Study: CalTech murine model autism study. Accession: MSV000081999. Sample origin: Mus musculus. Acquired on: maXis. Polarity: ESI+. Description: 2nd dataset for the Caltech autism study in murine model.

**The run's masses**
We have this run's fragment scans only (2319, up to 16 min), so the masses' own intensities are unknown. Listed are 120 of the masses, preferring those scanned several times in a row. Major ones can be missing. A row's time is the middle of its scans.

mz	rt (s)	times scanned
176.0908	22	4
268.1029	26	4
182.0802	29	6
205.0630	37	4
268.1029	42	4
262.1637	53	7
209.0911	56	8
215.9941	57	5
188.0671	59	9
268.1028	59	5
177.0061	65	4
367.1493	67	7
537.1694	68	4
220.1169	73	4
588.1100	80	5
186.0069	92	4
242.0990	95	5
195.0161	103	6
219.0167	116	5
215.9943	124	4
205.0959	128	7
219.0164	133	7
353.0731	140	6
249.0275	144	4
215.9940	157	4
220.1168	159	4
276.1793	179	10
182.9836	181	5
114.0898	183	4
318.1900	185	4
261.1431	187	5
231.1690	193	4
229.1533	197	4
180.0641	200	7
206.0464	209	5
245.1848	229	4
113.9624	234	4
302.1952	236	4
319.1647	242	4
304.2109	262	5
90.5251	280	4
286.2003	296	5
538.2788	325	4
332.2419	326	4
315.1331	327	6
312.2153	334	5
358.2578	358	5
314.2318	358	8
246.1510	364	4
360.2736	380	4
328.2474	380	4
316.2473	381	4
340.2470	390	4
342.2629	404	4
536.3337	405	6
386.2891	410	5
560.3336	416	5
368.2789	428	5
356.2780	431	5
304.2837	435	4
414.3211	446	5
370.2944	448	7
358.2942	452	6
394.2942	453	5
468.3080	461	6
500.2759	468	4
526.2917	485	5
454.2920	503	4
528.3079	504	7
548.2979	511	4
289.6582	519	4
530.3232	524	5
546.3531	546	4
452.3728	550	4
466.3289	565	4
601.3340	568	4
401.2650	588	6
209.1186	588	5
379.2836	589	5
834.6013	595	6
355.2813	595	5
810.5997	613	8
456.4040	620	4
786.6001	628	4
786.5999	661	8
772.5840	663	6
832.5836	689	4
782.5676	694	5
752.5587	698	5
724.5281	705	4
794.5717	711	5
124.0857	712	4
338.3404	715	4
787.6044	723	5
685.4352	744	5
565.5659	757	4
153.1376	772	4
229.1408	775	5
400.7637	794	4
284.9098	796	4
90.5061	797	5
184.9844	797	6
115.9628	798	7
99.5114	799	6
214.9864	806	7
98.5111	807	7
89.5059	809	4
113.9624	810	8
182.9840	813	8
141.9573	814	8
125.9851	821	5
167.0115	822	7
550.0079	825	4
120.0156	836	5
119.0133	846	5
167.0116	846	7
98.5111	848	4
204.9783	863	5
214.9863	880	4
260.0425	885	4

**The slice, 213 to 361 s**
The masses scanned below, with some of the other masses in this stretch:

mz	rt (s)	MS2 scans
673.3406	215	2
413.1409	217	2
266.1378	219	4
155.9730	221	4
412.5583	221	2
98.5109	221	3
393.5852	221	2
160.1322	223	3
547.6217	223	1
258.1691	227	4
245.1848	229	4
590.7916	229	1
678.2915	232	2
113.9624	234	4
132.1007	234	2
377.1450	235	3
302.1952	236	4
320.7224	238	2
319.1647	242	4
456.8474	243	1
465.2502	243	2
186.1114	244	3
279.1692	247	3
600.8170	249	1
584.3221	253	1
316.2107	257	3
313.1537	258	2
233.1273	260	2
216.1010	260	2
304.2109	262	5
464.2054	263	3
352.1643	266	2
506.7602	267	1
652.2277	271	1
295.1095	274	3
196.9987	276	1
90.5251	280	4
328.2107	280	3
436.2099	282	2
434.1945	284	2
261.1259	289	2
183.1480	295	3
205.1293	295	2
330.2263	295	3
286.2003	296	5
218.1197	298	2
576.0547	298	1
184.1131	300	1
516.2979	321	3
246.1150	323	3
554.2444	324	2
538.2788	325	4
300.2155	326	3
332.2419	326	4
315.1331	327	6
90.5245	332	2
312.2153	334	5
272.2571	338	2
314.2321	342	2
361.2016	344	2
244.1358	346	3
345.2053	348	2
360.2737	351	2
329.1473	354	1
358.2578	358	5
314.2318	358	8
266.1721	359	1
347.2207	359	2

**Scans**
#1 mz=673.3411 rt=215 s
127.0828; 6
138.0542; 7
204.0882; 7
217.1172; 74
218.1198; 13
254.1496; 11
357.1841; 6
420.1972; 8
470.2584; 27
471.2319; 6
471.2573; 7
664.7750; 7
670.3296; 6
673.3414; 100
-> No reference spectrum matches. No formula scored well. Precursor loses C8H13NO5 to 470.2584. Small ions: 138.0542 C7H8NO2+.

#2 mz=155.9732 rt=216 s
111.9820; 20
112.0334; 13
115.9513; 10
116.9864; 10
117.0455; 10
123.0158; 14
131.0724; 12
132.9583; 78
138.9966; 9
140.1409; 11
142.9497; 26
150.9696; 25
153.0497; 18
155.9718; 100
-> Likely inorganic or metal-containing ion. A better scan would help confirm this. (p = 0.78)

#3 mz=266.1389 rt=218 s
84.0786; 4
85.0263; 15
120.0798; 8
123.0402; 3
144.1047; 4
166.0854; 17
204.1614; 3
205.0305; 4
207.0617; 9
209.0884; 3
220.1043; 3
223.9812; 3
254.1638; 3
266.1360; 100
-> Ion formula probably C14H20NO4+.

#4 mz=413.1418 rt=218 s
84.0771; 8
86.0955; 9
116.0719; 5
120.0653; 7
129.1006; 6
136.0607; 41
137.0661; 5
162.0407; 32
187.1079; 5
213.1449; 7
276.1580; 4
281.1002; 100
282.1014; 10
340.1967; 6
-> [M+H]+ of C15H20N6O8; best candidate, uncertain: N6-Threonylcarbamoyladenosine, CC(O)C(NC(=O)Nc1ncnc2c1ncn2C1OC(CO)C(O)C1O)C(=O)O. (p = 0.53). Class: Purine nucleosides.
Peak assignments:
  86.0955 C5H12N+
  120.0653 C4H10NO3+
  129.1006 C6H13N2O+
  136.0607 C5H6N5+
  213.1449 C8H17N6O+
Structure candidates for C15H20N6O8 [M+H]+, most likely first:
  N6-Threonylcarbamoyladenosine, CC(O)C(NC(=O)Nc1ncnc2c1ncn2C1OC(CO)C(O)C1O)C(=O)O, p=0.53
  CC(O)C(NC(=O)N(c1ncnc2nc[nH]c12)C1OC(CO)C(O)C1O)C(=O)O, p=0.05
  CC(O)C(NC(=O)Nc1ncnc2nc[nH]c12)C(=O)OC1OC(CO)C(O)C1O, p=0.03
  something else, p=0.39

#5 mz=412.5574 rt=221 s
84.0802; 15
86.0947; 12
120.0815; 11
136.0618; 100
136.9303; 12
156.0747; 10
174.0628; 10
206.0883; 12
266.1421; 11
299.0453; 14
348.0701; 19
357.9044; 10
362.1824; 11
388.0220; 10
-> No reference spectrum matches. No formula scored well. Small ions: 156.0747 C6H10N3O2+, 86.0947 C5H12N+, 84.0802 C5H10N+.

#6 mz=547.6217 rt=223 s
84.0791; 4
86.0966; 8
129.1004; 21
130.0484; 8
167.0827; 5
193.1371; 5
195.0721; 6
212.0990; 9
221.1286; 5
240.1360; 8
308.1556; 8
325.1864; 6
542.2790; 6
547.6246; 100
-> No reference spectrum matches. No formula scored well. Small ions: 130.0484 C5H8NO3+, 86.0966 C5H12N+, 84.0791 C5H10N+.

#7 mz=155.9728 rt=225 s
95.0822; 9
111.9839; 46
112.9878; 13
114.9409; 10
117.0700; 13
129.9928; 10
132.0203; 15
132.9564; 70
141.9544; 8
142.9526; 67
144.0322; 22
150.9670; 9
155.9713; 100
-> Likely inorganic or metal-containing ion. (p = 0.80)

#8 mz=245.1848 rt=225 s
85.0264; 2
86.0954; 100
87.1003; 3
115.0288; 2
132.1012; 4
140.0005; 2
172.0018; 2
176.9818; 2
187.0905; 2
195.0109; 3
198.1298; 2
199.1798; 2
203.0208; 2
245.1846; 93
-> Likely formula C12H24N2O3 ([M+H]+, ion C12H25N2O3+). (p = 0.84). Class: Carboxylic acids and derivatives. A better scan would help confirm this.
Peak assignments:
  86.0954 C5H12N+
  245.1846 precursor
Structure candidates for C12H24N2O3 [M+H]+, most likely first:
  Leucylleucine, CC(C)CC(N)C(=O)NC(CC(C)C)C(=O)O, p=0.07
  H-Leu-Ile-OH, CCC(C)C(NC(=O)C(N)CC(C)C)C(=O)O, p=0.05
  something else, p=0.88

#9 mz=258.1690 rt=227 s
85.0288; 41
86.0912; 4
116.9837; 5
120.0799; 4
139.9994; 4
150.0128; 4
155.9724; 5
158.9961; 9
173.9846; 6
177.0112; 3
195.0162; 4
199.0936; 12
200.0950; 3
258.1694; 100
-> Likely formula C13H23NO4 ([M+H]+, ion C13H24NO4+). (p = 0.82).
Peak assignments:
  85.0288 C4H5O2+
  120.0799 C8H10N+
  199.0936 C10H15O4+
  258.1694 precursor

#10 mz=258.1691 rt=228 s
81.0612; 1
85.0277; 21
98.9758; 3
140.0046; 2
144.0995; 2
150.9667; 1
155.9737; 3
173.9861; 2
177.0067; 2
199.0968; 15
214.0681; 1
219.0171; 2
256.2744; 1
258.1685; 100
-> Ion formula probably C13H24NO4+.

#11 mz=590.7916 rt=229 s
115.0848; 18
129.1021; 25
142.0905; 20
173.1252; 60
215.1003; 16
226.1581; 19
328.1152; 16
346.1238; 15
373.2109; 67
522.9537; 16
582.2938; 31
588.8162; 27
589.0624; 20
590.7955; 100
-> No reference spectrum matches. No formula scored well. Small ions: 129.1021 C6H13N2O+, 115.0848 C5H11N2O+.

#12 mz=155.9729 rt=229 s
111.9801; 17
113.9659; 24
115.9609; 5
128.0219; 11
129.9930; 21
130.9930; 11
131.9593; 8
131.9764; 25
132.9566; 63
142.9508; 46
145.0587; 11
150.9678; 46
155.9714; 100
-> Likely inorganic or metal-containing ion. (p = 0.80)

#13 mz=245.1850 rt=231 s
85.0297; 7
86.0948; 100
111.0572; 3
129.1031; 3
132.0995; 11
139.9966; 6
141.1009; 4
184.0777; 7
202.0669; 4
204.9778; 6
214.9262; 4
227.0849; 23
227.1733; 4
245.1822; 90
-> Likely formula C12H24N2O3 ([M+H]+, ion C12H25N2O3+). (p = 0.85). Class: Carboxylic acids and derivatives. A better scan would help confirm this.
Peak assignments:
  86.0948 C5H12N+
  227.1733 C12H23N2O2+
  245.1822 precursor
Structure candidates for C12H24N2O3 [M+H]+, most likely first:
  Leucylleucine, CC(C)CC(N)C(=O)NC(CC(C)C)C(=O)O, p=0.21
  H-Leu-Ile-OH, CCC(C)C(NC(=O)C(N)CC(C)C)C(=O)O, p=0.09
  something else, p=0.70

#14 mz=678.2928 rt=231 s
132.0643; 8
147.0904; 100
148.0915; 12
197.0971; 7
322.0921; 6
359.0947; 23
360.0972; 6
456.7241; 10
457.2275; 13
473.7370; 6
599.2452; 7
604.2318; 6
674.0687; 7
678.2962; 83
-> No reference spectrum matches. No formula scored well. Small ions: 147.0904 C9H11N2+, 132.0643 C5H10NO3+.

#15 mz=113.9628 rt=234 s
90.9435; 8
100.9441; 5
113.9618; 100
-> Likely inorganic or metal-containing ion. A better scan would help confirm this. (p = 0.72)

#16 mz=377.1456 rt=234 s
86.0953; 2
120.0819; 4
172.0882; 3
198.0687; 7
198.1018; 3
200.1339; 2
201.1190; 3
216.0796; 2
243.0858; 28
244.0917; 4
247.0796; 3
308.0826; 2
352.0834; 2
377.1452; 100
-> [M+H]+ of C17H20N4O6; best candidate, uncertain: Riboflavin, Cc1cc2nc3c(=O)[nH]c(=O)nc-3n(CC(O)C(O)C(O)CO)c2cc1C. (p = 0.58). Class: Pteridines and derivatives.
Peak assignments:
  86.0953 C5H12N+
  198.1018 C12H12N3+
  216.0796 C16H10N+
  247.0796 C11H11N4O3+
  377.1452 precursor
Structure candidates for C17H20N4O6 [M+H]+, most likely first:
  Riboflavin, Cc1cc2nc3c(=O)[nH]c(=O)nc-3n(CC(O)C(O)C(O)CO)c2cc1C, p=0.58
  Cc1ccc2c(nc3c(=O)[nH]c(=O)nc-3n2CC(O)C(O)C(O)CO)c1C, p=0.08
  Cc1cc2nc3[nH]c(=O)n(CC(O)C(O)C(O)CO)c(=O)c3nc2cc1C, p=0.03
  something else, p=0.31

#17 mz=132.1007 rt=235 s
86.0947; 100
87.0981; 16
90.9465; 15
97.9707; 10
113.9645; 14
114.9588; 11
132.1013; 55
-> Likely formula C6H13NO2 ([M+H]+, ion C6H14NO2+). A better scan would help confirm this. (p = 0.82).
Peak assignments:
  86.0947 C5H12N+
  132.1013 precursor
Structure candidates for C6H13NO2 [M+H]+, most likely first:
  Leucine, CC(C)CC(N)C(=O)O, p=0.21
  Isoleucine, CCC(C)C(N)C(=O)O, p=0.03
  something else, p=0.76

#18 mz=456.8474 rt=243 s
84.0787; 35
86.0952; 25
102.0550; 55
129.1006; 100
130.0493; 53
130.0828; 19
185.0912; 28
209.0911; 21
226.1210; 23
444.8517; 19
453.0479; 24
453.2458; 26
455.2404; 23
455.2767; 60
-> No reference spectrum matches. No formula scored well. Small ions: 130.0493 C5H8NO3+, 102.0550 C4H8NO2+, 86.0952 C5H12N+.

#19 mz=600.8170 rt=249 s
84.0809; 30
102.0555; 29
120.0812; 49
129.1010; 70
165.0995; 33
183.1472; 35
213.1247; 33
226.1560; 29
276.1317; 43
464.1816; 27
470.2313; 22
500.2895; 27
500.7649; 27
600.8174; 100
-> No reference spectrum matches. No formula scored well. Small ions: 84.0809 C5H10N+.

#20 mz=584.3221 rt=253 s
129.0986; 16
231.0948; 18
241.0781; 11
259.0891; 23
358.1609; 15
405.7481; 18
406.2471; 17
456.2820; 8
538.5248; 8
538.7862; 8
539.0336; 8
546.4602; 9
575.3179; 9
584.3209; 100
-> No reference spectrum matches. No formula scored well.

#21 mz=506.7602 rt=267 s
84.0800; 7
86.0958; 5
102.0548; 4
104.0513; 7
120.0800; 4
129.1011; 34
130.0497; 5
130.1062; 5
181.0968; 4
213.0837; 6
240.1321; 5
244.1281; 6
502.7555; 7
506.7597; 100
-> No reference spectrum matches. No formula scored well. Small ions: 130.0497 C5H8NO3+, 120.0800 C8H10N+, 102.0548 C4H8NO2+, 86.0958 C5H12N+, 84.0800 C5H10N+.

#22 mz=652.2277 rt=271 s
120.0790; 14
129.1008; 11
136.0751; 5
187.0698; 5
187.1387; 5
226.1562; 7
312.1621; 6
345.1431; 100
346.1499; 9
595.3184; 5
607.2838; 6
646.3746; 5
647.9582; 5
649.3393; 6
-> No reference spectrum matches. No formula scored well. Small ions: 136.0751 C8H10NO+, 120.0790 C8H10N+.

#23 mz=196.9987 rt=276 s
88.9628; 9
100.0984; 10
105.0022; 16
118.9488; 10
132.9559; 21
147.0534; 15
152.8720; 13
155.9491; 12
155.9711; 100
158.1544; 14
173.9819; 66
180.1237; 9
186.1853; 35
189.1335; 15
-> Likely inorganic or metal-containing ion. A better scan would help confirm this. (p = 0.72)

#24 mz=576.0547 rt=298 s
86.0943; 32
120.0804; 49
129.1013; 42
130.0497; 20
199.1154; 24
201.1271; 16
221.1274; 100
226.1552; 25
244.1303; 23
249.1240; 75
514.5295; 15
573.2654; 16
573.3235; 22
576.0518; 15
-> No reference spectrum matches. No formula scored well. Small ions: 130.0497 C5H8NO3+, 120.0804 C8H10N+.

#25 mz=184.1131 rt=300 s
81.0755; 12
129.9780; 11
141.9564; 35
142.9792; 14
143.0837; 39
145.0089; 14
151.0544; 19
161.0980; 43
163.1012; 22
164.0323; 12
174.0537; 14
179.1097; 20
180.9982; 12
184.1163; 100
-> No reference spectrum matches. No formula scored well.

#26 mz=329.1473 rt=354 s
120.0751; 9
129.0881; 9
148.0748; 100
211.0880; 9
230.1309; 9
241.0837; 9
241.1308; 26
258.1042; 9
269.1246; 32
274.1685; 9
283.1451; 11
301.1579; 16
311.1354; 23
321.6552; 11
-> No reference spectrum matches. Ranked ion formulas (unconfirmed): C18H21N2O4+ 0.60. The first would be C18H20N2O4 as [M+H]+. Assuming C18H21N2O4+: assigned ions: 311.1354 C18H19N2O3+, 269.1246 C16H17N2O2+, 241.1308 C15H17N2O+, 241.0837 C15H13O3+, 148.0748 C9H10NO+. Precursor loses H2O to 311.1354, C2H4O2 to 269.1246.

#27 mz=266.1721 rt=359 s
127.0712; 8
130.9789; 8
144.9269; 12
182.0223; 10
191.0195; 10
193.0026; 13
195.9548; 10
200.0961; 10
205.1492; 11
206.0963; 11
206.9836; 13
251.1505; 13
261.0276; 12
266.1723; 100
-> Ion formula C13H25NNaO3+; adduct and structure open. This ion alone may not settle the call.

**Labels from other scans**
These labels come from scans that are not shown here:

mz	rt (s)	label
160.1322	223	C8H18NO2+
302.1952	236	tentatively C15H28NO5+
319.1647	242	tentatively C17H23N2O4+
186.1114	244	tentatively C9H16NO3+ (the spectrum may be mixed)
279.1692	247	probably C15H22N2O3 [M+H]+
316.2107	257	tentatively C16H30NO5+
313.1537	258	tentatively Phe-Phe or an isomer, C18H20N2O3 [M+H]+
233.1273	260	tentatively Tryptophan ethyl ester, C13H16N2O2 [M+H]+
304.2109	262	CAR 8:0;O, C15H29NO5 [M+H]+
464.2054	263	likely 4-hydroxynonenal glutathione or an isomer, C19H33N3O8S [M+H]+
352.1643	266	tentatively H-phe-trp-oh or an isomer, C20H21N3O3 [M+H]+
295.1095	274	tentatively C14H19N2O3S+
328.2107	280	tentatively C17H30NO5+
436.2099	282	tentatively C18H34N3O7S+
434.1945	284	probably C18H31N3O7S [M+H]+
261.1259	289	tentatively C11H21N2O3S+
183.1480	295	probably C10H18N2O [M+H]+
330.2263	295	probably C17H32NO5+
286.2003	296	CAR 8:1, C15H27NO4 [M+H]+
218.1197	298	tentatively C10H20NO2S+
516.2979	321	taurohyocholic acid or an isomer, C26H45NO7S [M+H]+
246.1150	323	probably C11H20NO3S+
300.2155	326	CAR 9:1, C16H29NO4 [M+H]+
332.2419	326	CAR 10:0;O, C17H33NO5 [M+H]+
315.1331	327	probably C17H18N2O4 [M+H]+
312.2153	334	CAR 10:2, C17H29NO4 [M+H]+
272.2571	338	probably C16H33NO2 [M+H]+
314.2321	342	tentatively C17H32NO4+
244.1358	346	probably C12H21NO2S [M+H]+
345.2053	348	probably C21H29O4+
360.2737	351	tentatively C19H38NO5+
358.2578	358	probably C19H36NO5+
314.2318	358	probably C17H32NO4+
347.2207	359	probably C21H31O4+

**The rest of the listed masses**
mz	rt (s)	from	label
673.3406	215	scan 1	not assigned
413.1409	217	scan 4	tentatively N6-Threonylcarbamoyladenosine, C15H20N6O8 [M+H]+
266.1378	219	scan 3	tentatively C14H20NO4+
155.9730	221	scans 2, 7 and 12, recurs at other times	probably an inorganic or metal-containing ion (perhaps background, or a peak's tail)
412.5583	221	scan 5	not assigned
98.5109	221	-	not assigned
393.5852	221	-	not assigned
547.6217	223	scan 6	not assigned
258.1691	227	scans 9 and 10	probably C13H23NO4 [M+H]+
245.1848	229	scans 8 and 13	probably C12H24N2O3 [M+H]+
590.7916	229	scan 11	not assigned
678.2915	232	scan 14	not assigned
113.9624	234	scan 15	probably an inorganic or metal-containing ion
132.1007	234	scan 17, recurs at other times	probably C6H13NO2 [M+H]+ (perhaps background, or a peak's tail)
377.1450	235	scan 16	tentatively Riboflavin, C17H20N4O6 [M+H]+
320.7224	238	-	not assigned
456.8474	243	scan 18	not assigned
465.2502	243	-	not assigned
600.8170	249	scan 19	not assigned
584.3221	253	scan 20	not assigned
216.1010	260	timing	probably [M+H-NH3]+ of the molecule that gives 233.1273 (tentatively Tryptophan ethyl ester)
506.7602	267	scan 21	not assigned
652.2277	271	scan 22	not assigned
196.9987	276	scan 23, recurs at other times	probably an inorganic or metal-containing ion (perhaps background, or a peak's tail)
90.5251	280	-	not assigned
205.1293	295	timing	probably [M+Na]+ of the molecule that gives 183.1480 (C10H18N2O)
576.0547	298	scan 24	not assigned
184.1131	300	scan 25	not assigned
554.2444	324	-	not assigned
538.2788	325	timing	probably [M+Na]+ of the molecule that gives 516.2979 (taurohyocholic acid or an isomer)
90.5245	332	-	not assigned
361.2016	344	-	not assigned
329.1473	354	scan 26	not assigned
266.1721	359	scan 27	probably C13H25NNaO3+

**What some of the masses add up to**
- At 260 s, 2 masses probably come from one molecule, tentatively Tryptophan ethyl ester (C13H16N2O2): 233.1273 [M+H]+ and 216.1010 [M+H-NH3]+.
- At 295 s, 2 masses probably come from one molecule, C10H18N2O: 183.1480 [M+H]+ and 205.1293 [M+Na]+.
- At 321 s, 2 masses probably come from one molecule, taurohyocholic acid or an isomer (C26H45NO7S): 516.2979 [M+H]+ and 538.2788 [M+Na]+.